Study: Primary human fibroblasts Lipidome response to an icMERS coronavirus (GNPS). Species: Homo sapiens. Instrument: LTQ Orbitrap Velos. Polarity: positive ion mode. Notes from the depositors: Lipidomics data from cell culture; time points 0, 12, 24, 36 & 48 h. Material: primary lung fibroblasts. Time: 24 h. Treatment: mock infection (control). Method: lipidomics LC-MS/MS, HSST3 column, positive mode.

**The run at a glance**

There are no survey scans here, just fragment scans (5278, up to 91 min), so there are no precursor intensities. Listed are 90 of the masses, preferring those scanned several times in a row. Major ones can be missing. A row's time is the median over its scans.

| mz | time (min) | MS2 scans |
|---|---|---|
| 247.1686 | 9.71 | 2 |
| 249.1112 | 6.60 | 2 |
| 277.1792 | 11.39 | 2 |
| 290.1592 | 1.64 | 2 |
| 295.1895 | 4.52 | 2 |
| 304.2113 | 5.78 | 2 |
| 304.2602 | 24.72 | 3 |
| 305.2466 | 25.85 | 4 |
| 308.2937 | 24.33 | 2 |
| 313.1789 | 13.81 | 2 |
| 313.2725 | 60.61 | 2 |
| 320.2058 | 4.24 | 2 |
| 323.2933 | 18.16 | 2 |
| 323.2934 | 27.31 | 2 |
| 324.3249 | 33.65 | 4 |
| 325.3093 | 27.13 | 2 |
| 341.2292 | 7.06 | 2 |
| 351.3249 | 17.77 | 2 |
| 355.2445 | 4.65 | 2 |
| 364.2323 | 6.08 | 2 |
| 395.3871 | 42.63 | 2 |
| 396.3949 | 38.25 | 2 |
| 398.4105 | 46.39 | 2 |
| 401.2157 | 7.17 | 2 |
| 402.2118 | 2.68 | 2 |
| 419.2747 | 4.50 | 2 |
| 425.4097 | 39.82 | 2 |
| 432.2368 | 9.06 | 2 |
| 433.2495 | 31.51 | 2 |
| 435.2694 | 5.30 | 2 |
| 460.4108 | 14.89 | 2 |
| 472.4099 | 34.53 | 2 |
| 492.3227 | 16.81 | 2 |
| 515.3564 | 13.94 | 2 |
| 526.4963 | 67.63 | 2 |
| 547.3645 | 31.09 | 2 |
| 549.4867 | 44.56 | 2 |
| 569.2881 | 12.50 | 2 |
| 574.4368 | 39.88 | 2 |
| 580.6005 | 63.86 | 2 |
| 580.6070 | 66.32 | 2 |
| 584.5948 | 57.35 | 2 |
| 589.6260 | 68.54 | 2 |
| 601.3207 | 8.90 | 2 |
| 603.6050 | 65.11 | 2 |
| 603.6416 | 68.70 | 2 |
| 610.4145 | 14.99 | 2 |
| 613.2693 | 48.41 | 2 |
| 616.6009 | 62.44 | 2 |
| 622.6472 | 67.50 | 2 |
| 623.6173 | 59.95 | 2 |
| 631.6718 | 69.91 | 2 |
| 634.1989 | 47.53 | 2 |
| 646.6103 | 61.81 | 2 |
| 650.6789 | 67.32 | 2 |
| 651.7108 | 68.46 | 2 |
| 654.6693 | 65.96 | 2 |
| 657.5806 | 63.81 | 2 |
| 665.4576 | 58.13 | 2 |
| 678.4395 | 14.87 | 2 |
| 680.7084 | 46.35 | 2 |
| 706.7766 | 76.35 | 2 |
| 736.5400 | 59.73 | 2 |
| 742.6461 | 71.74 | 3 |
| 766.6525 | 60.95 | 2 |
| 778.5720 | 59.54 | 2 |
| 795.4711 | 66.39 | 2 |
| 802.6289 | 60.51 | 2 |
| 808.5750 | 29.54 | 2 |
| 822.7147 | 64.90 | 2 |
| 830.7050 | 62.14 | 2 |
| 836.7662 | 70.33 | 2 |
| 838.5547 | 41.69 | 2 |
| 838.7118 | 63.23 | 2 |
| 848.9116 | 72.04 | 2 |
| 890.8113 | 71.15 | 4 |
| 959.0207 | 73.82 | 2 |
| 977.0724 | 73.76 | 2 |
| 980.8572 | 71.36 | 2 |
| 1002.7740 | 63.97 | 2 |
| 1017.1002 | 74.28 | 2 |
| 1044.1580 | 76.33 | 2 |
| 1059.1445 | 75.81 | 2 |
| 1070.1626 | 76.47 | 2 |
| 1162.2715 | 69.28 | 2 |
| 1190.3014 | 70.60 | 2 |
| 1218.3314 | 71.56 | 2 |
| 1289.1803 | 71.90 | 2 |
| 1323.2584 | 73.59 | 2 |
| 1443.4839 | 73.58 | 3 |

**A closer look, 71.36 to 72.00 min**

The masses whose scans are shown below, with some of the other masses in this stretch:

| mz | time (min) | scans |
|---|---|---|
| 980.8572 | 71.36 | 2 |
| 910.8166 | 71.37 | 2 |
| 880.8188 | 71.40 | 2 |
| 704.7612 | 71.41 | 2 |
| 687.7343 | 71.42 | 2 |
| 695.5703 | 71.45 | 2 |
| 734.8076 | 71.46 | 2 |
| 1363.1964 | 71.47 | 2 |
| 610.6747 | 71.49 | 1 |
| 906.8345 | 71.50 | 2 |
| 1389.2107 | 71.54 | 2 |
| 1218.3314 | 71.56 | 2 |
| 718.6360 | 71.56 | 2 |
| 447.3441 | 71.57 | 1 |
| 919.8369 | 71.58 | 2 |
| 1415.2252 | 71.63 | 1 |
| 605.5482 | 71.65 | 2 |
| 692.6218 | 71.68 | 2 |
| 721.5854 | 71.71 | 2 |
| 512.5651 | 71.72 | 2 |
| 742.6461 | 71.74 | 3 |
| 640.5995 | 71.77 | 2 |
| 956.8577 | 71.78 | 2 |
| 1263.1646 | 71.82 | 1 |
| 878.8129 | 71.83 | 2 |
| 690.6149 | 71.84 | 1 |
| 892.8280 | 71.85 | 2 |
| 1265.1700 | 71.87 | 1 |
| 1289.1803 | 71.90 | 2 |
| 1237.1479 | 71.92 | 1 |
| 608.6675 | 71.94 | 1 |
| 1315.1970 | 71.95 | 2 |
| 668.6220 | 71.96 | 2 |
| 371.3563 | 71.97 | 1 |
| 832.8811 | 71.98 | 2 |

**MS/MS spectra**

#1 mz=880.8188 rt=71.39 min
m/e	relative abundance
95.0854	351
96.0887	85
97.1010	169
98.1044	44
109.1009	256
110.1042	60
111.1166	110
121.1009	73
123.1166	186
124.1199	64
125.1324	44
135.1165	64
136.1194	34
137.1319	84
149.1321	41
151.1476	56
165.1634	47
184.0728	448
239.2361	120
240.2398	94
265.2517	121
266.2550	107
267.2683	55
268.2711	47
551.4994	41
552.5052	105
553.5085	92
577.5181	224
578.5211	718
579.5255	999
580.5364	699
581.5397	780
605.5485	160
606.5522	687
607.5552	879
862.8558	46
Low-mass fragments fit 151.1476 C11H19+, 137.1319 C10H17+, 135.1165 C10H15+, 123.1166 C9H15+, 121.1009 C9H13+, 111.1166 C8H15+, 109.1009 C8H13+, 97.1010 C7H13+, 95.0854 C7H11+. No confident formula. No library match.

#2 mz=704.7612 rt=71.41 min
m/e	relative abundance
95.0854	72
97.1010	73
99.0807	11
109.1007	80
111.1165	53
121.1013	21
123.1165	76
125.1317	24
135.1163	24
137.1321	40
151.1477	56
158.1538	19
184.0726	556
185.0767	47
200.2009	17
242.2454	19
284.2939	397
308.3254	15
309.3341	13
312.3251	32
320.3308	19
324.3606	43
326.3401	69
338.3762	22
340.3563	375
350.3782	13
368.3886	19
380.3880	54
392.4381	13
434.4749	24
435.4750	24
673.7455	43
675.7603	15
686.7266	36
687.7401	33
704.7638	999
Low-mass fragments fit 151.1477 C11H19+, 137.1321 C10H17+, 123.1165 C9H15+, 111.1165 C8H15+, 109.1007 C8H13+, 97.1010 C7H13+, 95.0854 C7H11+. No confident formula. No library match.

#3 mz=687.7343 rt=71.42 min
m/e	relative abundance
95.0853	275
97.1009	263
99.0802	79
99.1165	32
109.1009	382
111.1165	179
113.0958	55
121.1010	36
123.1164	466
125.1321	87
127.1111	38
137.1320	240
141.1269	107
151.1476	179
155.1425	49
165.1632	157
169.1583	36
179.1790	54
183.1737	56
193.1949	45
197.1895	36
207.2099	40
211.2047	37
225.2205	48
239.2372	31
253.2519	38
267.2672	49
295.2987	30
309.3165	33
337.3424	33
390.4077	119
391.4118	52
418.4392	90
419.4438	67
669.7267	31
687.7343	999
Formula candidates: C48H95O+, score 0.68. If right, neutral C48H94O, [M+H]+. Under C48H95O+: fragments: 669.7267 C48H93+, 295.2987 C20H39O+, 267.2672 C18H35O+, 253.2519 C17H33O+, 239.2372 C16H31O+, 225.2205 C15H29O+, 211.2047 C14H27O+, 207.2099 C15H27+, 197.1895 C13H25O+, 193.1949 C14H25+, 183.1737 C12H23O+, 179.1790 C13H23+, 169.1583 C11H21O+, 165.1632 C12H21+, 155.1425 C10H19O+, 151.1476 C11H19+, 141.1269 C9H17O+, 137.1320 C10H17+, 127.1111 C8H15O+, 125.1321 C9H17+, 123.1164 C9H15+, 121.1010 C9H13+, 113.0958 C7H13O+, 111.1165 C8H15+, 109.1009 C8H13+, 99.1165 C7H15+, 99.0802 C6H11O+, 97.1009 C7H13+, 95.0853 C7H11+. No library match.

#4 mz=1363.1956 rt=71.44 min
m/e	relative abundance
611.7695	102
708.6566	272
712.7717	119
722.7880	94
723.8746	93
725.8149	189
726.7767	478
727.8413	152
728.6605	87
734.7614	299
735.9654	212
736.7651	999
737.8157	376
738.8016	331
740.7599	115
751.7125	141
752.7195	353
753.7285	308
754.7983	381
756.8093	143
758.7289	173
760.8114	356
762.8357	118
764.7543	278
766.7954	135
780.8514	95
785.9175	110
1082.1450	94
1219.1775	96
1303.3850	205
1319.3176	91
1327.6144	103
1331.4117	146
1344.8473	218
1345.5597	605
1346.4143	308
The ion is C94H156NO4+. Another ion of the same compound would help confirm this. Much of the strong signal is not assigned to this ion.

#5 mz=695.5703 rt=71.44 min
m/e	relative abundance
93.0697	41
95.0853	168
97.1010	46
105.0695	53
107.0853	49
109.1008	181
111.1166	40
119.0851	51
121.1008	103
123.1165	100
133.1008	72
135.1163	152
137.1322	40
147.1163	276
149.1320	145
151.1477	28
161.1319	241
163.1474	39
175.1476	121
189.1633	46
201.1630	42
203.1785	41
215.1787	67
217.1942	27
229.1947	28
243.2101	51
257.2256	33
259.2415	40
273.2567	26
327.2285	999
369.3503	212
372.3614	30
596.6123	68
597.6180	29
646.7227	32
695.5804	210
Likely the lipid CE 20:4 (C47H76O2, [M+Na]+).
Peak assignments:
  93.0697 C7H9+
  95.0853 C7H11+
  97.1010 C7H13+
  105.0695 C8H9+
  107.0853 C8H11+
  109.1008 C8H13+
  111.1166 C8H15+
  119.0851 C9H11+
  121.1008 C9H13+
  123.1165 C9H15+
  133.1008 C10H13+
  135.1163 C10H15+
  147.1163 C11H15+
  149.1320 C11H17+
  161.1319 C12H17+
  175.1476 C13H19+
  189.1633 C14H21+
  201.1630 C15H21+
  203.1785 C15H23+
  215.1787 C16H23+
  243.2101 C18H27+
  259.2415 C19H31+
  327.2285 C20H32NaO2+
  369.3503 C27H45+

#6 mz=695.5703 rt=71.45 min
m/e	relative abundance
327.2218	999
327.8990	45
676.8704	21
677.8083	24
The ion is C47H76NaO2+. A better scan would help confirm this. Much of the strong signal is not assigned to this ion.

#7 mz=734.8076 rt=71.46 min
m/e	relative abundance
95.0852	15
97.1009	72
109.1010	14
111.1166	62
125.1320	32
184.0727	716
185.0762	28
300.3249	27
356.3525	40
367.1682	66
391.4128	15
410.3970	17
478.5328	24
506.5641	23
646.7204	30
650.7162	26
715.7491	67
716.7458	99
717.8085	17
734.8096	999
Low-mass fragments fit 111.1166 C8H15+, 97.1009 C7H13+. No confident formula. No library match.

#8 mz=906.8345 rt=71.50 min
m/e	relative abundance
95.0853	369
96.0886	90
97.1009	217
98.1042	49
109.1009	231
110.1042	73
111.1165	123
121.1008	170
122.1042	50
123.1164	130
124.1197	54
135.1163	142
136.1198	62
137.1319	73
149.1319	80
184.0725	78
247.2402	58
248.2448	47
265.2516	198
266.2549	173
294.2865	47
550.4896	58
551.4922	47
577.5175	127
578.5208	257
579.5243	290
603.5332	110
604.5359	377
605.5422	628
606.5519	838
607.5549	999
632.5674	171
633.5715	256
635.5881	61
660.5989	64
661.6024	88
Low-mass fragments fit 149.1319 C11H17+, 137.1319 C10H17+, 135.1163 C10H15+, 123.1164 C9H15+, 121.1008 C9H13+, 111.1165 C8H15+, 109.1009 C8H13+, 97.1009 C7H13+, 95.0853 C7H11+. No confident formula. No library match.

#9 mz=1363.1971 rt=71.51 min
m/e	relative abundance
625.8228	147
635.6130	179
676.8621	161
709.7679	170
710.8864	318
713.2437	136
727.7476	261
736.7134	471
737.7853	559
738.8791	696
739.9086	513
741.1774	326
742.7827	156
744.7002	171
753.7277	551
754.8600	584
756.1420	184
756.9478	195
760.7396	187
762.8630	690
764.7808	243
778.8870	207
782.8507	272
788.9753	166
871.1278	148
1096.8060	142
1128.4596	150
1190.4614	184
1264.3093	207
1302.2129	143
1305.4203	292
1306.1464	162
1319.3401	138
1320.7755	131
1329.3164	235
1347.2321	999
Tentative composition C94H156NO4+. Another ion of the same compound would help confirm this. Much of the strong signal is not assigned to this ion.

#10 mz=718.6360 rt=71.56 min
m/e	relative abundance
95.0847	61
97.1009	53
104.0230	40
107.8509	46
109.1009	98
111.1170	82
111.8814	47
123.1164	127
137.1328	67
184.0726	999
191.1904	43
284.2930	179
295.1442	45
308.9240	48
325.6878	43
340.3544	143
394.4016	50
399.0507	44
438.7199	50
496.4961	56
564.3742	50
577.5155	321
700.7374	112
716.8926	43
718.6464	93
Low-mass fragments fit 137.1328 C10H17+, 123.1164 C9H15+, 111.1170 C8H15+, 109.1009 C8H13+, 97.1009 C7H13+, 95.0847 C7H11+. No confident formula. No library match.

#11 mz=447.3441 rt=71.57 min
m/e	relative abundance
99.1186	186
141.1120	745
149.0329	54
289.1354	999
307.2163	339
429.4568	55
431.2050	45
Tentative composition C28H47O4+. A better scan would help confirm this. Much of the strong signal is not assigned to this ion.

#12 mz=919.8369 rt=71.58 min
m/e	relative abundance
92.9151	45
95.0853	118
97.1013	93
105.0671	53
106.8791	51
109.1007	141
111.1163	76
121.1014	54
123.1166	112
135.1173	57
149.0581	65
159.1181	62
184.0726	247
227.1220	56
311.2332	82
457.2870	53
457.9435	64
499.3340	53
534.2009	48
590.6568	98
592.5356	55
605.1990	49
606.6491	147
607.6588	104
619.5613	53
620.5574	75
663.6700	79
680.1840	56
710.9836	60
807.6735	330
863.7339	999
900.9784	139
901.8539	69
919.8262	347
Tentative composition C57H111N2O6+. Another ion of the same compound would help confirm this.

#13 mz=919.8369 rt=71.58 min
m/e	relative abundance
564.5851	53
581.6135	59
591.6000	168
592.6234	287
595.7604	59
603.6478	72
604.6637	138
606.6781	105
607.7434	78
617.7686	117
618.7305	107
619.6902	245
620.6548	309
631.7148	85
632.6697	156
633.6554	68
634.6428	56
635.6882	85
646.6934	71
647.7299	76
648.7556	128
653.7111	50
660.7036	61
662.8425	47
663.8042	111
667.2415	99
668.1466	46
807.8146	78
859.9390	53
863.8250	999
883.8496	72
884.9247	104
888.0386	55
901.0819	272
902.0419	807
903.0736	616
Tentative composition C57H111N2O6+. Another ion of the same compound would help confirm this.

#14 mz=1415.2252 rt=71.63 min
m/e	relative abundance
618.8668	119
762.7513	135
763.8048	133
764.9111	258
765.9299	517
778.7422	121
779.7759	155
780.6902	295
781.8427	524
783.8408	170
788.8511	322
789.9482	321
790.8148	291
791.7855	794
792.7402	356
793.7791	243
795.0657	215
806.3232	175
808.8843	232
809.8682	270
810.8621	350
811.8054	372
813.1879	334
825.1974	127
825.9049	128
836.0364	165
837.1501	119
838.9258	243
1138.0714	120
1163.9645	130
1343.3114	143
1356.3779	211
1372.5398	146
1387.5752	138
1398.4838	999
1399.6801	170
Tentative composition C98H160NO4+. Another ion of the same compound would help confirm this. Much of the strong signal is not assigned to this ion.

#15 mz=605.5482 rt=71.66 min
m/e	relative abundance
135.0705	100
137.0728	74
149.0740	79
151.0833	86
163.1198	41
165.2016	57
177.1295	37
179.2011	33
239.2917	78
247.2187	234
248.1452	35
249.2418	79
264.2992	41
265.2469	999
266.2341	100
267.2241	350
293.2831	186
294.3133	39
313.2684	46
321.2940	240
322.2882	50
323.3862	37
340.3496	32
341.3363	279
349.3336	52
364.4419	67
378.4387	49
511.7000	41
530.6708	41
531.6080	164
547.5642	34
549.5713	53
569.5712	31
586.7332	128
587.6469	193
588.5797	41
Tentative composition C39H73O4+.

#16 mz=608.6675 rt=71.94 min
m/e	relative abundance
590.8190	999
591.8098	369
Likely inorganic or metal-containing ion. A better scan would help confirm this.

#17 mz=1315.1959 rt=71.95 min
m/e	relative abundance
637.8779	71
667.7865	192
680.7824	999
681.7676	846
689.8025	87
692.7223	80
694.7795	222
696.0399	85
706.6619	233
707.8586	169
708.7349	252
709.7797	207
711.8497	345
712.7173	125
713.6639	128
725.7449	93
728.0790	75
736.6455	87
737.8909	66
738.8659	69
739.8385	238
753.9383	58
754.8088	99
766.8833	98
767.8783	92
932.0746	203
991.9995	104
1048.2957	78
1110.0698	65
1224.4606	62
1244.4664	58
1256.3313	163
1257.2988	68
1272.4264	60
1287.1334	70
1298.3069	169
Tentative composition C90H156NO4+. Another ion of the same compound would help confirm this. Much of the strong signal is not assigned to this ion.

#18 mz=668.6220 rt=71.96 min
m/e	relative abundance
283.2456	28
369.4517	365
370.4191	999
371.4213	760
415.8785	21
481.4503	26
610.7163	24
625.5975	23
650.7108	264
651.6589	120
Tentative composition C45H80NO2+. What was isolated is the M+2 isotope of that ion.

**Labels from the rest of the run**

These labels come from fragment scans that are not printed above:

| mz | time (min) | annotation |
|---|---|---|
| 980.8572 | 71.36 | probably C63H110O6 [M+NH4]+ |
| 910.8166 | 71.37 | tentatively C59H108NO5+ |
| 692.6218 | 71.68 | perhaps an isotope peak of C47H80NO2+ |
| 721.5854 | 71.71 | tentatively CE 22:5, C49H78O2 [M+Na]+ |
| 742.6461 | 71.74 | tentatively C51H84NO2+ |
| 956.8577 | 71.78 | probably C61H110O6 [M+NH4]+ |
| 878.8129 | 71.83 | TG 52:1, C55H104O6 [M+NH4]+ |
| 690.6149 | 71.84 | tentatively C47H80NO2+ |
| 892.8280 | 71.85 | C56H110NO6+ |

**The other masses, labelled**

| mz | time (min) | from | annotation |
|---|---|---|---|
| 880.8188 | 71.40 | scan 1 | unassigned |
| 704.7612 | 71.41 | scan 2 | unassigned |
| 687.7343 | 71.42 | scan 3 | unassigned |
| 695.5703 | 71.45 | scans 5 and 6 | likely CE 20:4, C47H76O2 [M+Na]+ |
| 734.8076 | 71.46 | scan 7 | unassigned |
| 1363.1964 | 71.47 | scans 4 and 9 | probably C94H156NO4+ (the spectrum may be mixed) |
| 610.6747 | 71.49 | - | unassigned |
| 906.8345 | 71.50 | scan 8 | unassigned |
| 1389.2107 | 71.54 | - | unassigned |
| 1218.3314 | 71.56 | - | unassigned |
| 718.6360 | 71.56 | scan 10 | unassigned |
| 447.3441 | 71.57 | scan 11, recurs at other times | tentatively C28H47O4+ (the spectrum may be mixed) (perhaps background, or a peak's tail) |
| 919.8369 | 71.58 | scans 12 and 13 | tentatively C57H111N2O6+ |
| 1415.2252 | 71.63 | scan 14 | tentatively C98H160NO4+ (the spectrum may be mixed) |
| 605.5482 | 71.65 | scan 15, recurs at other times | tentatively C39H73O4+ (perhaps background, or a peak's tail) |
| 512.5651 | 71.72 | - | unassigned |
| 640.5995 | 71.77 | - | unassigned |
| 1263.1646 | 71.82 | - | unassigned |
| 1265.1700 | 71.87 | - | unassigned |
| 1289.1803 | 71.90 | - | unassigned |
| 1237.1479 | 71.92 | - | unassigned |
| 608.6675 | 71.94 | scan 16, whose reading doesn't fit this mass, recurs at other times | unassigned (perhaps background, or a peak's tail) |
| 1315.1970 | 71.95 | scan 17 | tentatively C90H156NO4+ (the spectrum may be mixed) |
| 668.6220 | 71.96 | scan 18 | perhaps an isotope peak of C45H80NO2+ |
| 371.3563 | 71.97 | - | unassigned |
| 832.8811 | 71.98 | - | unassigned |